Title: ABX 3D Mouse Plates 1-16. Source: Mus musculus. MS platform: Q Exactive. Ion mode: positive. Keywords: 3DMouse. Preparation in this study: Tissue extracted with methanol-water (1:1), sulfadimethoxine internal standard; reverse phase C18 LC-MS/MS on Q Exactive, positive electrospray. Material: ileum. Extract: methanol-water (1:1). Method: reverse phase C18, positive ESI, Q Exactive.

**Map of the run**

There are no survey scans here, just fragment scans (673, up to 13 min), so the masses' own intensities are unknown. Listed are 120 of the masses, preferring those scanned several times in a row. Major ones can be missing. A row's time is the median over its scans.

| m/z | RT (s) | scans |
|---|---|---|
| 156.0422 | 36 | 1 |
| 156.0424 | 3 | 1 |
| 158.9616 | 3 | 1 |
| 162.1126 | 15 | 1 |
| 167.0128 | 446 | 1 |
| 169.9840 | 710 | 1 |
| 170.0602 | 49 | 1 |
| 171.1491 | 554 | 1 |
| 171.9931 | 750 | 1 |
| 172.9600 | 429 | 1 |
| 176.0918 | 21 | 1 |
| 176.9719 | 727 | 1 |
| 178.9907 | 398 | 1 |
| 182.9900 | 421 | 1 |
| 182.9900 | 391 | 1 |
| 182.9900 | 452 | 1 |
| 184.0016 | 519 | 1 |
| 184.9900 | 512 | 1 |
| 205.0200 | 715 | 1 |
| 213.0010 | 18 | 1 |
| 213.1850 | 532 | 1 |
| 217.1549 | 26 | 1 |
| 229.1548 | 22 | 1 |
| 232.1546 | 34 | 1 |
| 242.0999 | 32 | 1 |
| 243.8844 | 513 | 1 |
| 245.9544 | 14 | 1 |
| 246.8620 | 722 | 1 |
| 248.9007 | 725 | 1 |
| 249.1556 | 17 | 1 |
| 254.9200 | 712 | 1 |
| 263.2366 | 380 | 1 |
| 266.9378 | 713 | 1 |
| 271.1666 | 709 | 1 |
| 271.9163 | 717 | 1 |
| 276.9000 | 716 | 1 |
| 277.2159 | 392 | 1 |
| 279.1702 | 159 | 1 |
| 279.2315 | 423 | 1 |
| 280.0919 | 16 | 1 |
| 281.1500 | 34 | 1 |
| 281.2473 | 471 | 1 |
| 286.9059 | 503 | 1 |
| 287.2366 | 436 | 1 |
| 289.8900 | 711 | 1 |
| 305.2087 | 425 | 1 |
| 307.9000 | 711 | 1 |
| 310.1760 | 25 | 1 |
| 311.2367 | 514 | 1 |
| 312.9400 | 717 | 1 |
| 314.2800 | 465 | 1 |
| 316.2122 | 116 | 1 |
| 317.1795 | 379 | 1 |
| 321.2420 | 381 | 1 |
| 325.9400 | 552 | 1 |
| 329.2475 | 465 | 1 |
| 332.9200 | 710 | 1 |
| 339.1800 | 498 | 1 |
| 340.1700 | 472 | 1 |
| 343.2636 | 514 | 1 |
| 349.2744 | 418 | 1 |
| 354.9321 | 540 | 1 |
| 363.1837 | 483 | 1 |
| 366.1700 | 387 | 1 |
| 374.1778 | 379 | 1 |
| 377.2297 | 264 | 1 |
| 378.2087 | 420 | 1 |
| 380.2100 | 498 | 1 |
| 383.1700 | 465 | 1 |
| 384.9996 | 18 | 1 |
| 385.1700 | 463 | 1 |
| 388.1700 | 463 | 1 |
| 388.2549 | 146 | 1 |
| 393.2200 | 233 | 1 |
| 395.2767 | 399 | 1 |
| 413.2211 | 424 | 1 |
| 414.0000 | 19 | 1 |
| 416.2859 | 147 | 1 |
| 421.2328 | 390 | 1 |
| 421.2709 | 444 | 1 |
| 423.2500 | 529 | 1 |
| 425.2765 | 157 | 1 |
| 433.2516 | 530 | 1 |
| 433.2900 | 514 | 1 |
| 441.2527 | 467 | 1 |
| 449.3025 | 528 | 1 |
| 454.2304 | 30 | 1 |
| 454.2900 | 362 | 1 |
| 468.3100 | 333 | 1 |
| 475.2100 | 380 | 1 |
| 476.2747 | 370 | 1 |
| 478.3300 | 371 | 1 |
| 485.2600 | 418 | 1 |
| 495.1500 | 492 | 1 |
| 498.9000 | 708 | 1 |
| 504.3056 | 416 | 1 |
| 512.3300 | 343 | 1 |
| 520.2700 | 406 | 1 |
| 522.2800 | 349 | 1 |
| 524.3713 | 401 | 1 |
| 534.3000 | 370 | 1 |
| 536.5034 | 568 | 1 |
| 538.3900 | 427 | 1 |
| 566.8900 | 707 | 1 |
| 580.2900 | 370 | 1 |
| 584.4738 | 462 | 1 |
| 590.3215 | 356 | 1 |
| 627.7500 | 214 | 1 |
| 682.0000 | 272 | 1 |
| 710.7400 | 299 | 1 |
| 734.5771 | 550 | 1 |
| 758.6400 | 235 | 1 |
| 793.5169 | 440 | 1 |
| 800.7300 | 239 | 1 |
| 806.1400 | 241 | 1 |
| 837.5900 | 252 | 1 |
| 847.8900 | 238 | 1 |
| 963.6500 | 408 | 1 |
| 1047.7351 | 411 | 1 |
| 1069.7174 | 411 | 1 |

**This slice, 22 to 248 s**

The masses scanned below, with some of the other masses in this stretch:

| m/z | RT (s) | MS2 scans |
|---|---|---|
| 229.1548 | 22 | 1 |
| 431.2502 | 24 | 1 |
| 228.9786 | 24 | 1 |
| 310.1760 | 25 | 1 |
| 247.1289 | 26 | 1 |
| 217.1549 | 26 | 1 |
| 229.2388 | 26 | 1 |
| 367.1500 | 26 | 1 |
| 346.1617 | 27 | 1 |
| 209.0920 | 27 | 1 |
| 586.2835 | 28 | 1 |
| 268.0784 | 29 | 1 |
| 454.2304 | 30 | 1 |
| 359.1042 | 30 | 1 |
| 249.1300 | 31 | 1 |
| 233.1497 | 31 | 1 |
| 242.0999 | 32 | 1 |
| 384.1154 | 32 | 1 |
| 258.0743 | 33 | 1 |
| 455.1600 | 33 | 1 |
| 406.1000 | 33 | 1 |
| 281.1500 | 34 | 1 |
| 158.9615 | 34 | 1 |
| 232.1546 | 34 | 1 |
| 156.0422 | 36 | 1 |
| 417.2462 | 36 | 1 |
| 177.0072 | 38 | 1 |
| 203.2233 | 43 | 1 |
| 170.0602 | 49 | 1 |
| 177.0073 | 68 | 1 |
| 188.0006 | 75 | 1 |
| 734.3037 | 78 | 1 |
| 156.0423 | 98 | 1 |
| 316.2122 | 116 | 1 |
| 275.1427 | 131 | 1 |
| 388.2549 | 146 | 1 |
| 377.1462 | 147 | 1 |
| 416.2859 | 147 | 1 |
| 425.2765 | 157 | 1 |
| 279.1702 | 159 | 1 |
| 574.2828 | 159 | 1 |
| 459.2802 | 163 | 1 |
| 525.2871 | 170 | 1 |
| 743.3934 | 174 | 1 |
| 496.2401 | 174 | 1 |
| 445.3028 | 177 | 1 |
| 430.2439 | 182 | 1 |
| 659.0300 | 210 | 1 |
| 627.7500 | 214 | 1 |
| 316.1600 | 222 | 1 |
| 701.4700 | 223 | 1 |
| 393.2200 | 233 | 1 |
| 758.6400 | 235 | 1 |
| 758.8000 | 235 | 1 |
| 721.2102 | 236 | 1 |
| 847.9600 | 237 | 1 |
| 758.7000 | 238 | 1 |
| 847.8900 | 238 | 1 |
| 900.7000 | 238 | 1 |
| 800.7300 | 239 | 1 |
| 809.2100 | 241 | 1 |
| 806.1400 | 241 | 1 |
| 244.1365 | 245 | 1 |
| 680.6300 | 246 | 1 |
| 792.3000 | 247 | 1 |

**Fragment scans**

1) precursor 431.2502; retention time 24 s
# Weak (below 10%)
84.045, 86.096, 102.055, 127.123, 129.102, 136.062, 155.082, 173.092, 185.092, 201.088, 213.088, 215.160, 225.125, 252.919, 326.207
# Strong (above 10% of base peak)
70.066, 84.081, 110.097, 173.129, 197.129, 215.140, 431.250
By mass alone: 173.129 C8H17N2O2+, 136.062 C5H6N5+, 129.102 C6H13N2O+, 127.123 C7H15N2+, 110.097 C7H12N+, 84.081 C5H10N+, 70.066 C4H8N+. Commonly read as 84.081 (lysine or pipecolate immonium), 70.066 (proline immonium), though other structures fit. Ranked ion formulas (unconfirmed): C19H35N4O7+ 0.22.

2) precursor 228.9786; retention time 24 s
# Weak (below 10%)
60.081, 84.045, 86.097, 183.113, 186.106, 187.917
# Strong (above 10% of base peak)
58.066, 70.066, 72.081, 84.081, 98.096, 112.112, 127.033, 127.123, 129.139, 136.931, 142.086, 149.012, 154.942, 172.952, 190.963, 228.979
Likely inorganic or metal-containing ion. This scan alone may not settle the call. Estimated probability 0.78.

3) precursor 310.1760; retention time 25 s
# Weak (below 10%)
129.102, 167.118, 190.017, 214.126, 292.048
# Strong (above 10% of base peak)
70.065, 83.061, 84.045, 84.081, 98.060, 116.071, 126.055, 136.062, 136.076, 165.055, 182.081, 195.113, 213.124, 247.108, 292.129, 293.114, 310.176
[M+H]+ of C15H23N3O4; probably Pro-Pro-Pro, O=C(O)C1CCCN1C(=O)C1CCCN1C(=O)C1CCCN1 or a near isomer. Estimated probability 0.72. Likely class: Polypeptides.
Peaks:
- m/z 70.065 C4H8N+
- m/z 83.061 C4H7N2+
- m/z 84.045 C4H6NO+
- m/z 84.081 C5H10N+
- m/z 98.060 C5H8NO+
- m/z 116.071 C5H10NO2+
- m/z 126.055 C6H8NO2+
- m/z 129.102 C6H13N2O+
- m/z 136.062 C7H8N2O+•
- m/z 136.076 C8H10NO+
- m/z 165.055 C9H9O3+
- m/z 167.118 C9H15N2O+
- m/z 182.081 C9H12NO3+
- m/z 195.113 C10H15N2O2+
- m/z 213.124 C10H17N2O3+ loss of C5H7NO
- m/z 247.108 C13H15N2O3+
- m/z 310.176 C15H24N3O4+ precursor

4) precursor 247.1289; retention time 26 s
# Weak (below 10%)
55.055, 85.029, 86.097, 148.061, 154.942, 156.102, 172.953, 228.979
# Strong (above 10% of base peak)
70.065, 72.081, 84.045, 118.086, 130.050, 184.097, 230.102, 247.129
[M+H]+ of C10H18N2O5; best candidate, uncertain: gamma-glutamylvaline, CC(C)C(NC(=O)CCC(N)C(=O)O)C(=O)O. Estimated probability 0.70. Likely class: Carboxylic acids and derivatives.
Candidates for C10H18N2O5 [M+H]+, with the chance of each:
- gamma-glutamylvaline, CC(C)C(NC(=O)CCC(N)C(=O)O)C(=O)O 70%
- 2-amino-5-[[(1S)-1-carboxybutyl]amino]-5-oxopentanoic acid, CCCC(NC(=O)CCC(N)C(=O)O)C(=O)O 4%
- none of these 26%
Peaks:
- m/z 55.055 C4H7+
- m/z 70.065 C4H8N+
- m/z 72.081 C4H10N+
- m/z 84.045 C4H6NO+
- m/z 85.029 C4H5O2+
- m/z 86.097 C5H12N+
- m/z 118.086 C5H12NO2+
- m/z 130.050 C5H8NO3+
- m/z 156.102 C8H14NO2+ loss of C2H5NO3
- m/z 184.097 C9H14NO3+ loss of CH5NO2
- m/z 230.102 C10H16NO5+ loss of NH3
- m/z 247.129 C10H19N2O5+ precursor

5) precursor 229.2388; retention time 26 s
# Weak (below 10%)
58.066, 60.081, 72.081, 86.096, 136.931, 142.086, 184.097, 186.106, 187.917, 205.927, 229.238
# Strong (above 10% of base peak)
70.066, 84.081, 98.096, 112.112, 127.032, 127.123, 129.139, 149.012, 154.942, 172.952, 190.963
Likely formula C12H28N4 ([M+H]+, ion C12H29N4+). Estimated probability 0.75. Likely class: Organonitrogen compounds.
Candidates for C12H28N4 [M+H]+, with the chance of each:
- CC=NCCCNCCCCNCCCN 10%
- 1,4,8,13-tetrazacyclohexadecane, C1CCNCCCNCCNCCCNC1 7%
- none of these 83%
Peaks:
- m/z 58.066 C3H8N+
- m/z 60.081 C3H10N+
- m/z 70.066 C4H8N+
- m/z 72.081 C4H10N+
- m/z 84.081 C5H10N+
- m/z 86.096 C5H12N+
- m/z 98.096 C6H12N+
- m/z 112.112 C7H14N+
- m/z 127.123 C7H15N2+
- m/z 129.139 C7H17N2+
- m/z 229.238 C12H29N4+ precursor

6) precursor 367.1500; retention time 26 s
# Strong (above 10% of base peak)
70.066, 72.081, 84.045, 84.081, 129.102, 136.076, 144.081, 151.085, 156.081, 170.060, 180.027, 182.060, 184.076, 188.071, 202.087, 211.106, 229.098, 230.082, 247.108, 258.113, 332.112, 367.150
[M+H]+ of C17H22N2O7; probably 1-beta-D-Glucopyranosyl-L-tryptophan, NC(Cc1cn(C2OC(CO)C(O)C(O)C2O)c2ccccc12)C(=O)O or a near isomer. Estimated probability 0.72.
Peaks:
- m/z 70.066 C4H8N+
- m/z 72.081 C4H10N+
- m/z 84.045 C4H6NO+
- m/z 84.081 C5H10N+
- m/z 129.102 C6H13N2O+
- m/z 136.076 C8H10NO+
- m/z 144.081 C10H10N+
- m/z 156.081 C11H10N+
- m/z 170.060 C11H8NO+
- m/z 182.060 C12H8NO+
- m/z 184.076 C12H10NO+
- m/z 188.071 C11H10NO2+
- m/z 202.087 C12H12NO2+
- m/z 229.098 C13H13N2O2+
- m/z 230.082 C13H12NO3+
- m/z 247.108 C13H15N2O3+
- m/z 258.113 C15H16NO3+
- m/z 367.150 C17H23N2O7+ precursor

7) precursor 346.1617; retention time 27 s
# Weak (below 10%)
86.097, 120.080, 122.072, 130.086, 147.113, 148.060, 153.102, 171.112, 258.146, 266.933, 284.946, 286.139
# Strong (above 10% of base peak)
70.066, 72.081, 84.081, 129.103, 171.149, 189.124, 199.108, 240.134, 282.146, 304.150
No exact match. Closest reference: N5-Acetyl-N2-gamma-L-glutamyl-L-ornithine, CC(=O)NCCCC(NC(=O)CCC(N)C(=O)O)C(=O)O ([M+H]+ 304.1503), shifted by +42.0106 (+C2H2O). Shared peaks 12, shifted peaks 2. Likely C14H23N3O7, observed as [M+H]+. Treat the relationship as a lead only.
Peaks:
- m/z 70.066 C4H8N+
- m/z 84.081 C5H10N+
- m/z 129.103 C6H13N2O+
- m/z 130.086 C6H12NO2+
- m/z 147.113 C6H15N2O2+
- m/z 153.102 C8H13N2O+
- m/z 171.112 C8H15N2O2+
- m/z 189.124 C8H17N2O3+
- m/z 199.108 C9H15N2O3+
- m/z 240.134 C11H18N3O3+
- m/z 258.146 C11H20N3O4+ loss of C3H4O3
- m/z 282.146 C13H20N3O4+ loss of CH2O2 + H2O
- m/z 286.139 C12H20N3O5+ loss of C2H4O2
- m/z 304.150 C12H22N3O6+ loss of C2H2O

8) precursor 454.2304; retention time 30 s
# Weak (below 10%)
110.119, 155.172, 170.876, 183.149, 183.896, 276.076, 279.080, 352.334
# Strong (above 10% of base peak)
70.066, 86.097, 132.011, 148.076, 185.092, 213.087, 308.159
Best ion formula, uncertain: C20H32N5O7+. Another ion of the same compound would help confirm this. Estimated probability 0.66.
Peaks:
- m/z 70.066 C4H8N+
- m/z 86.097 C5H12N+
- m/z 148.076 C9H10NO+
- m/z 183.149 C10H19N2O+
- m/z 185.092 C8H13N2O3+
- m/z 213.087 C9H13N2O4+

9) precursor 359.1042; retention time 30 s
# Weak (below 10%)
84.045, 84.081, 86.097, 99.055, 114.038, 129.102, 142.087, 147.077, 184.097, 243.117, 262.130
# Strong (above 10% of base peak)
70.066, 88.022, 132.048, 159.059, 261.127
Likely Phosphopantetheine, CC(C)(COP(=O)(O)O)C(O)C(=O)NCCC(=O)NCCS (C11H23N2O7PS, [M+H]+). Estimated probability 0.73. Likely class: Organic phosphoric acids and derivatives.
Candidates for C11H23N2O7PS [M+H]+, with the chance of each:
- Phosphopantetheine, CC(C)(COP(=O)(O)O)C(O)C(=O)NCCC(=O)NCCS 73%
- 4'-Phosphopantetheine, CC(C)(COO[PH](=O)O)C(O)C(=O)NCCC(=O)NCCS 7%
- CC(C)(CO)C(OP(=O)(O)O)C(=O)NCCC(=O)NCCS 3%
- none of these 17%
Peaks:
- m/z 70.066 C4H8N+
- m/z 88.022 C3H6NS+
- m/z 99.055 C4H7N2O+
- m/z 132.048 C5H10NOS+ (*CCC(=O)NCCS)
- m/z 142.087 C7H12NO2+
- m/z 159.059 C6H11N2OS+
- m/z 184.097 C9H14NO3+
- m/z 261.127 C11H21N2O3S+ (*CC(C)(C)C(O)C(=O)NCCC(=O)NCCS)

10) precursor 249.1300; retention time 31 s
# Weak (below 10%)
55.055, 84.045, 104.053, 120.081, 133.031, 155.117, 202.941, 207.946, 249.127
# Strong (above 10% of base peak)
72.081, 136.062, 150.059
No annotation.

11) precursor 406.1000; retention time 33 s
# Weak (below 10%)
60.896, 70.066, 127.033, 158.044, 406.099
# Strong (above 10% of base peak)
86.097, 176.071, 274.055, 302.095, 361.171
By mass alone: 86.097 C5H12N+, 70.066 C4H8N+.

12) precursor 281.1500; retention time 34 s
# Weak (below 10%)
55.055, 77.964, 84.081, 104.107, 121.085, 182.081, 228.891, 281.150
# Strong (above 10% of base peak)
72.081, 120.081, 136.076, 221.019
[M+H]+ of C14H20N2O4; probably Val-Tyr, CC(C)C(N)C(=O)NC(Cc1ccc(O)cc1)C(=O)O or a near isomer. Estimated probability 0.84. Likely class: Carboxylic acids and derivatives.
Peaks:
- m/z 72.081 C4H10N+
- m/z 84.081 C5H10N+
- m/z 104.107 C5H14NO+
- m/z 120.081 C8H10N+
- m/z 136.076 C8H10NO+
- m/z 182.081 C9H12NO3+ loss of C5H9NO
- m/z 281.150 C14H21N2O4+ precursor

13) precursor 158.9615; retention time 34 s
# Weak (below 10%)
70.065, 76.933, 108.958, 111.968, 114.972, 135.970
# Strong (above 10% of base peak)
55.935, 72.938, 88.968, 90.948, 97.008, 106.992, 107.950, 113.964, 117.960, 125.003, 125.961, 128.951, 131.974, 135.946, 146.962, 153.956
Likely salt cluster ion. Estimated probability 0.80.

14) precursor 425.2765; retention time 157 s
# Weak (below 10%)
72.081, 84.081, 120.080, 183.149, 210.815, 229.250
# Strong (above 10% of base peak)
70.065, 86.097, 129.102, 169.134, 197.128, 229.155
Likely formula C21H36N4O5 ([M+H]+, ion C21H37N4O5+). Estimated probability 0.99.
Candidates for C21H36N4O5 [M+H]+, with the chance of each:
- CCC(C)C(NC(=O)C1CCCN1C(=O)C(NC(=O)C1CCCN1)C(C)C)C(=O)O (in silico) 10%
- CC(C)CC(NC(=O)C1CCCN1C(=O)C(NC(=O)C1CCCN1)C(C)C)C(=O)O (in silico) 3%
- none of these 87%
Peaks:
- m/z 70.065 C4H8N+
- m/z 72.081 C4H10N+
- m/z 84.081 C5H10N+
- m/z 86.097 C5H12N+
- m/z 129.102 C6H13N2O+
- m/z 169.134 C9H17N2O+
- m/z 197.128 C10H17N2O2+
- m/z 229.155 C11H21N2O3+

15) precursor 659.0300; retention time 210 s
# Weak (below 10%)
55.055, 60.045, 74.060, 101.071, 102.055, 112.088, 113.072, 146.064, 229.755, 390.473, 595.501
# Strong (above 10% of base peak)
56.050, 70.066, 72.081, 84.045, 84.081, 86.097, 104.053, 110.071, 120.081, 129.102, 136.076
By mass alone: 136.076 C8H10NO+, 129.102 C6H13N2O+, 120.081 C8H10N+, 110.071 C5H8N3+, 101.071 C4H9N2O+, 86.097 C5H12N+, 84.081 C5H10N+, 84.045 C4H6NO+, 74.060 C3H8NO+, 72.081 C4H10N+, 70.066 C4H8N+, 56.050 C3H6N+. Commonly read as 136.076 (tyrosine immonium), 86.097 (leucine or isoleucine immonium), 84.081 (lysine or pipecolate immonium), though other structures fit.

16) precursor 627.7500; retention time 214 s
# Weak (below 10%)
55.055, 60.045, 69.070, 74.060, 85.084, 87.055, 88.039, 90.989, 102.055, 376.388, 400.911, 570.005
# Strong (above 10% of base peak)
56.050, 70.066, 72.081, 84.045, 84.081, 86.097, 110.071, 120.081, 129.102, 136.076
By mass alone: 136.076 C8H10NO+, 129.102 C6H13N2O+, 120.081 C8H10N+, 110.071 C5H8N3+, 102.055 C4H8NO2+, 88.039 C3H6NO2+, 86.097 C5H12N+, 84.081 C5H10N+, 84.045 C4H6NO+, 72.081 C4H10N+, 70.066 C4H8N+, 56.050 C3H6N+, 55.055 C4H7+. Commonly read as 136.076 (tyrosine immonium), 120.081 (phenylalanine immonium), 110.071 (histidine immonium), though other structures fit.

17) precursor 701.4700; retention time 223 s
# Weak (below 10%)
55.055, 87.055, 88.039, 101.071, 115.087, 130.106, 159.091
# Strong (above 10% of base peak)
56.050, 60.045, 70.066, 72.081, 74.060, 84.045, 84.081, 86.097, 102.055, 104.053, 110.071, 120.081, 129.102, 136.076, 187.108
By mass alone: 159.091 C10H11N2+, 136.076 C8H10NO+, 129.102 C6H13N2O+, 120.081 C8H10N+, 115.087 C5H11N2O+, 110.071 C5H8N3+, 102.055 C4H8NO2+, 101.071 C4H9N2O+, 88.039 C3H6NO2+, 87.055 C3H7N2O+, 86.097 C5H12N+, 84.081 C5H10N+, 84.045 C4H6NO+, 74.060 C3H8NO+, 72.081 C4H10N+, 70.066 C4H8N+, 60.045 C2H6NO+, 56.050 C3H6N+, 55.055 C4H7+. Commonly read as 136.076 (tyrosine immonium), 120.081 (phenylalanine immonium), 110.071 (histidine immonium), though other structures fit. Ranked ion formulas (unconfirmed): C35H65N4O10+ 0.28.

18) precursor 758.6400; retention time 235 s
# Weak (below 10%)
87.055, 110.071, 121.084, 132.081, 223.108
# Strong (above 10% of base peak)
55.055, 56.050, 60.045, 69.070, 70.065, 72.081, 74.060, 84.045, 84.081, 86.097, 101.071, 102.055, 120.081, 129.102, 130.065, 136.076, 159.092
By mass alone: 159.092 C10H11N2+, 136.076 C8H10NO+, 132.081 C9H10N+, 130.065 C9H8N+, 129.102 C6H13N2O+, 120.081 C8H10N+, 110.071 C5H8N3+, 102.055 C4H8NO2+, 101.071 C4H9N2O+, 87.055 C3H7N2O+, 86.097 C5H12N+, 84.081 C5H10N+, 84.045 C4H6NO+, 74.060 C3H8NO+, 72.081 C4H10N+, 70.065 C4H8N+, 69.070 C5H9+, 60.045 C2H6NO+, 56.050 C3H6N+, 55.055 C4H7+. Commonly read as 159.092 (tryptophan immonium), 136.076 (tyrosine immonium), 130.065 (indole methylene), though other structures fit.

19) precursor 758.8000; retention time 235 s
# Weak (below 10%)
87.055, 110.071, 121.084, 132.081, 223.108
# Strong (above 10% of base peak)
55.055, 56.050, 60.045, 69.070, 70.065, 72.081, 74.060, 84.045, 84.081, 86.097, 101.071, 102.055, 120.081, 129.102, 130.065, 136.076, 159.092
By mass alone: 159.092 C10H11N2+, 136.076 C8H10NO+, 132.081 C9H10N+, 130.065 C9H8N+, 129.102 C6H13N2O+, 120.081 C8H10N+, 110.071 C5H8N3+, 102.055 C4H8NO2+, 101.071 C4H9N2O+, 87.055 C3H7N2O+, 86.097 C5H12N+, 84.081 C5H10N+, 84.045 C4H6NO+, 74.060 C3H8NO+, 72.081 C4H10N+, 70.065 C4H8N+, 69.070 C5H9+, 60.045 C2H6NO+, 56.050 C3H6N+, 55.055 C4H7+. Commonly read as 159.092 (tryptophan immonium), 136.076 (tyrosine immonium), 130.065 (indole methylene), though other structures fit.

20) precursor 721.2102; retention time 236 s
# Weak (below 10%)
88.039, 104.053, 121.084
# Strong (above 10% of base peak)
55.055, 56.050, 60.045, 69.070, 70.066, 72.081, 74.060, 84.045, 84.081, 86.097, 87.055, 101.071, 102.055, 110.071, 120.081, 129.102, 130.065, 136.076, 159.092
By mass alone: 159.092 C10H11N2+, 136.076 C8H10NO+, 130.065 C9H8N+, 129.102 C6H13N2O+, 120.081 C8H10N+, 110.071 C5H8N3+, 102.055 C4H8NO2+, 101.071 C4H9N2O+, 88.039 C3H6NO2+, 87.055 C3H7N2O+, 86.097 C5H12N+, 84.081 C5H10N+, 84.045 C4H6NO+, 74.060 C3H8NO+, 72.081 C4H10N+, 70.066 C4H8N+, 69.070 C5H9+, 60.045 C2H6NO+, 56.050 C3H6N+, 55.055 C4H7+. Commonly read as 159.092 (tryptophan immonium), 136.076 (tyrosine immonium), 120.081 (phenylalanine immonium), though other structures fit. Ranked ion formulas (unconfirmed): C20H41N4O24+ 0.20.

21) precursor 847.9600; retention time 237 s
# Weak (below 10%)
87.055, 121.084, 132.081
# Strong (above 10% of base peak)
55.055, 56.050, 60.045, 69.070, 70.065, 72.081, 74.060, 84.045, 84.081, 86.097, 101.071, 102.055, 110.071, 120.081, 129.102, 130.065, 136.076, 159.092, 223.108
By mass alone: 159.092 C10H11N2+, 136.076 C8H10NO+, 132.081 C9H10N+, 130.065 C9H8N+, 129.102 C6H13N2O+, 120.081 C8H10N+, 110.071 C5H8N3+, 102.055 C4H8NO2+, 101.071 C4H9N2O+, 87.055 C3H7N2O+, 86.097 C5H12N+, 84.081 C5H10N+, 84.045 C4H6NO+, 74.060 C3H8NO+, 72.081 C4H10N+, 70.065 C4H8N+, 69.070 C5H9+, 60.045 C2H6NO+, 56.050 C3H6N+, 55.055 C4H7+. Commonly read as 159.092 (tryptophan immonium), 136.076 (tyrosine immonium), 130.065 (indole methylene), though other structures fit.

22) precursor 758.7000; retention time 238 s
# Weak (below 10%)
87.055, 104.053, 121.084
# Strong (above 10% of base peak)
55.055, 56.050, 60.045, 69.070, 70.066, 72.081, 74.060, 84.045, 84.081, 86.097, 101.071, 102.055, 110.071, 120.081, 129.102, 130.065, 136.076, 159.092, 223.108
By mass alone: 159.092 C10H11N2+, 136.076 C8H10NO+, 130.065 C9H8N+, 129.102 C6H13N2O+, 120.081 C8H10N+, 110.071 C5H8N3+, 102.055 C4H8NO2+, 101.071 C4H9N2O+, 87.055 C3H7N2O+, 86.097 C5H12N+, 84.081 C5H10N+, 84.045 C4H6NO+, 74.060 C3H8NO+, 72.081 C4H10N+, 70.066 C4H8N+, 69.070 C5H9+, 60.045 C2H6NO+, 56.050 C3H6N+, 55.055 C4H7+. Commonly read as 159.092 (tryptophan immonium), 136.076 (tyrosine immonium), 130.065 (indole methylene), though other structures fit.

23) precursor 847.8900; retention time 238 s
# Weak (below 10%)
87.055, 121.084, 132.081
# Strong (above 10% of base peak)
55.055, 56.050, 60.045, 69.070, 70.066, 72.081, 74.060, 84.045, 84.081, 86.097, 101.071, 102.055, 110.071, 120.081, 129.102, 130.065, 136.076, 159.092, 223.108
By mass alone: 159.092 C10H11N2+, 136.076 C8H10NO+, 132.081 C9H10N+, 130.065 C9H8N+, 129.102 C6H13N2O+, 120.081 C8H10N+, 110.071 C5H8N3+, 102.055 C4H8NO2+, 101.071 C4H9N2O+, 87.055 C3H7N2O+, 86.097 C5H12N+, 84.081 C5H10N+, 84.045 C4H6NO+, 74.060 C3H8NO+, 72.081 C4H10N+, 70.066 C4H8N+, 69.070 C5H9+, 60.045 C2H6NO+, 56.050 C3H6N+, 55.055 C4H7+. Commonly read as 159.092 (tryptophan immonium), 136.076 (tyrosine immonium), 130.065 (indole methylene), though other structures fit.

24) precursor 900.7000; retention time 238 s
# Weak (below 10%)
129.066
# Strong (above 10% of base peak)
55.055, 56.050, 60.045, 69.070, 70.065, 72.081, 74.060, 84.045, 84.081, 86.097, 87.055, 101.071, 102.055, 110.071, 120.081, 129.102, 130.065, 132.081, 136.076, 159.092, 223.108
By mass alone: 159.092 C10H11N2+, 136.076 C8H10NO+, 132.081 C9H10N+, 130.065 C9H8N+, 129.102 C6H13N2O+, 129.066 C5H9N2O2+, 120.081 C8H10N+, 110.071 C5H8N3+, 102.055 C4H8NO2+, 101.071 C4H9N2O+, 87.055 C3H7N2O+, 86.097 C5H12N+, 84.081 C5H10N+, 84.045 C4H6NO+, 74.060 C3H8NO+, 72.081 C4H10N+, 70.065 C4H8N+, 69.070 C5H9+, 60.045 C2H6NO+, 56.050 C3H6N+, 55.055 C4H7+. Commonly read as 159.092 (tryptophan immonium), 136.076 (tyrosine immonium), 130.065 (indole methylene), though other structures fit.

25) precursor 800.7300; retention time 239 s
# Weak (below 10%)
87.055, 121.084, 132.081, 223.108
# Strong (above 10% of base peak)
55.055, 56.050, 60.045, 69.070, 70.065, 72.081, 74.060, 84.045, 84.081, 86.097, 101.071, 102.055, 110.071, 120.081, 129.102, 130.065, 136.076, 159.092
By mass alone: 159.092 C10H11N2+, 136.076 C8H10NO+, 132.081 C9H10N+, 130.065 C9H8N+, 129.102 C6H13N2O+, 120.081 C8H10N+, 110.071 C5H8N3+, 102.055 C4H8NO2+, 101.071 C4H9N2O+, 87.055 C3H7N2O+, 86.097 C5H12N+, 84.081 C5H10N+, 84.045 C4H6NO+, 74.060 C3H8NO+, 72.081 C4H10N+, 70.065 C4H8N+, 69.070 C5H9+, 60.045 C2H6NO+, 56.050 C3H6N+, 55.055 C4H7+. Commonly read as 159.092 (tryptophan immonium), 136.076 (tyrosine immonium), 130.065 (indole methylene), though other structures fit.

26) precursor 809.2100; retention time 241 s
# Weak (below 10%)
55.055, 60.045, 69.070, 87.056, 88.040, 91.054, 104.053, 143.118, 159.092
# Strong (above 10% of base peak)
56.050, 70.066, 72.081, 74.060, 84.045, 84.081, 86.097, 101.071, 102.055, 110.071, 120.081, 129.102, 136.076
By mass alone: 159.092 C10H11N2+, 136.076 C8H10NO+, 129.102 C6H13N2O+, 120.081 C8H10N+, 110.071 C5H8N3+, 102.055 C4H8NO2+, 101.071 C4H9N2O+, 91.054 C7H7+, 88.040 C3H6NO2+, 87.056 C3H7N2O+, 86.097 C5H12N+, 84.081 C5H10N+, 84.045 C4H6NO+, 74.060 C3H8NO+, 72.081 C4H10N+, 70.066 C4H8N+, 69.070 C5H9+, 60.045 C2H6NO+, 56.050 C3H6N+, 55.055 C4H7+. Commonly read as 136.076 (tyrosine immonium), 120.081 (phenylalanine immonium), 110.071 (histidine immonium), though other structures fit.

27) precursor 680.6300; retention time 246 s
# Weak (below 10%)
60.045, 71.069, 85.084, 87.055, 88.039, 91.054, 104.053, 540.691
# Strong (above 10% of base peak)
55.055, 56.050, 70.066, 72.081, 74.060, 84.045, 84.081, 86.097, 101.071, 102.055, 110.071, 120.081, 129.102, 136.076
By mass alone: 136.076 C8H10NO+, 129.102 C6H13N2O+, 120.081 C8H10N+, 110.071 C5H8N3+, 102.055 C4H8NO2+, 101.071 C4H9N2O+, 91.054 C7H7+, 88.039 C3H6NO2+, 87.055 C3H7N2O+, 86.097 C5H12N+, 84.081 C5H10N+, 84.045 C4H6NO+, 74.060 C3H8NO+, 72.081 C4H10N+, 70.066 C4H8N+, 60.045 C2H6NO+, 56.050 C3H6N+, 55.055 C4H7+. Commonly read as 136.076 (tyrosine immonium), 120.081 (phenylalanine immonium), 110.071 (histidine immonium), though other structures fit. Ranked ion formulas (unconfirmed): C41H82N3O4+ 0.15.

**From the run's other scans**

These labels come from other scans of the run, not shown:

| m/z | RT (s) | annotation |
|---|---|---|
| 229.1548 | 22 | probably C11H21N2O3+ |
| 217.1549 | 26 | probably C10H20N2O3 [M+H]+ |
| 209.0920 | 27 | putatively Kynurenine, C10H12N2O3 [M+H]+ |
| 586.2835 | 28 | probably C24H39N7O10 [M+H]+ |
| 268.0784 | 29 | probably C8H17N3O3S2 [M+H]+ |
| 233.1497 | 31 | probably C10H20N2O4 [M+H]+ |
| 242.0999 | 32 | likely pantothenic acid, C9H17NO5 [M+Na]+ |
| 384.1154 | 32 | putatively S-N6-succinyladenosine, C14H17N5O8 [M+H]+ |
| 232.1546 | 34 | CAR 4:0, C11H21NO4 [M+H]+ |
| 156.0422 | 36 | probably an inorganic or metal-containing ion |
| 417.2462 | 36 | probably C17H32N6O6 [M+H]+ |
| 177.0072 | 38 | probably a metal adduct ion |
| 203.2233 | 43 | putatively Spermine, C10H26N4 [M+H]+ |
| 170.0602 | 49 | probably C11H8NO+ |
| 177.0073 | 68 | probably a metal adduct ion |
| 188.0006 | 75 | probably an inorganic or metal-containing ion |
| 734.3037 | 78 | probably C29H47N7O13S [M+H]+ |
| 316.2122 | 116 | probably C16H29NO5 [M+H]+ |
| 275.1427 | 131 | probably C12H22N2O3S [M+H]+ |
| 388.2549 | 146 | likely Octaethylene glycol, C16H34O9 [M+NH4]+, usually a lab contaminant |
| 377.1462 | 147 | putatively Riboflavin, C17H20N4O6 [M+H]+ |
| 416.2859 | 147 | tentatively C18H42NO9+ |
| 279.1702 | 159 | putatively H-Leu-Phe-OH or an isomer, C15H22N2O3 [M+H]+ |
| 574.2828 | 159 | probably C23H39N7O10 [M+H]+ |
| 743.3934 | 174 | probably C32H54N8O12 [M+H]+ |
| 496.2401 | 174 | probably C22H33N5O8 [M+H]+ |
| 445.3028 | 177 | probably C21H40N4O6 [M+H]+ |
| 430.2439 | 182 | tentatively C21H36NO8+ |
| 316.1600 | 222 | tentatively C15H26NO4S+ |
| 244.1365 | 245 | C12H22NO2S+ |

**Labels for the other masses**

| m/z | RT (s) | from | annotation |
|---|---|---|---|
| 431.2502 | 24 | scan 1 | not assigned |
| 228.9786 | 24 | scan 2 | probably an inorganic or metal-containing ion |
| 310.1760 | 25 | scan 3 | likely Pro-Pro-Pro or an isomer, C15H23N3O4 [M+H]+ |
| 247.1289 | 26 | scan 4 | tentatively gamma-glutamylvaline, C10H18N2O5 [M+H]+ |
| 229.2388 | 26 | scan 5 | probably C12H28N4 [M+H]+ |
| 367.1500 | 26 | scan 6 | likely 1-beta-D-Glucopyranosyl-L-tryptophan or an isomer, C17H22N2O7 [M+H]+ |
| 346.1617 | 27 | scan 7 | probably C14H23N3O7 [M+H]+ |
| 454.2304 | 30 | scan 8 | tentatively C20H32N5O7+ |
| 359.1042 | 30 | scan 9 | likely Phosphopantetheine, C11H23N2O7PS [M+H]+ |
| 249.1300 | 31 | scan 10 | not assigned |
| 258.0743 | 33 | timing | probably [M+K]+ of the molecule that gives 242.0999 (likely pantothenic acid) |
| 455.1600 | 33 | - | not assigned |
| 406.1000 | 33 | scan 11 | not assigned |
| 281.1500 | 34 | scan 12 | likely Val-Tyr or an isomer, C14H20N2O4 [M+H]+ |
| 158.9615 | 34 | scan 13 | probably a salt cluster ion |
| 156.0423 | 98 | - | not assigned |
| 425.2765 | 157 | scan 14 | probably C21H36N4O5 [M+H]+ |
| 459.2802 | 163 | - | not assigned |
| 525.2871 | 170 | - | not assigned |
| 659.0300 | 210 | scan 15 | not assigned |
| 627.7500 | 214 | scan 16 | not assigned |
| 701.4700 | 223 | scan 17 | not assigned |
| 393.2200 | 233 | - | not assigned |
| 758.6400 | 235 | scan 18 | not assigned |
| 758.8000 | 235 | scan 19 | not assigned |
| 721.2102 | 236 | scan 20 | not assigned |
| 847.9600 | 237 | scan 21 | not assigned |
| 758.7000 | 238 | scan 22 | not assigned |
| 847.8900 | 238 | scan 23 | not assigned |
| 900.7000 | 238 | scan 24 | not assigned |
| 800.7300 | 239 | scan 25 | not assigned |
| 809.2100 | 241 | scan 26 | not assigned |
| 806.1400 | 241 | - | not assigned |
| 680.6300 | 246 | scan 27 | not assigned |
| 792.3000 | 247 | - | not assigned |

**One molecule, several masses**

- At 32 s, 2 masses probably come from one molecule, likely pantothenic acid (C9H17NO5): 242.0999 [M+Na]+ and 258.0743 [M+K]+.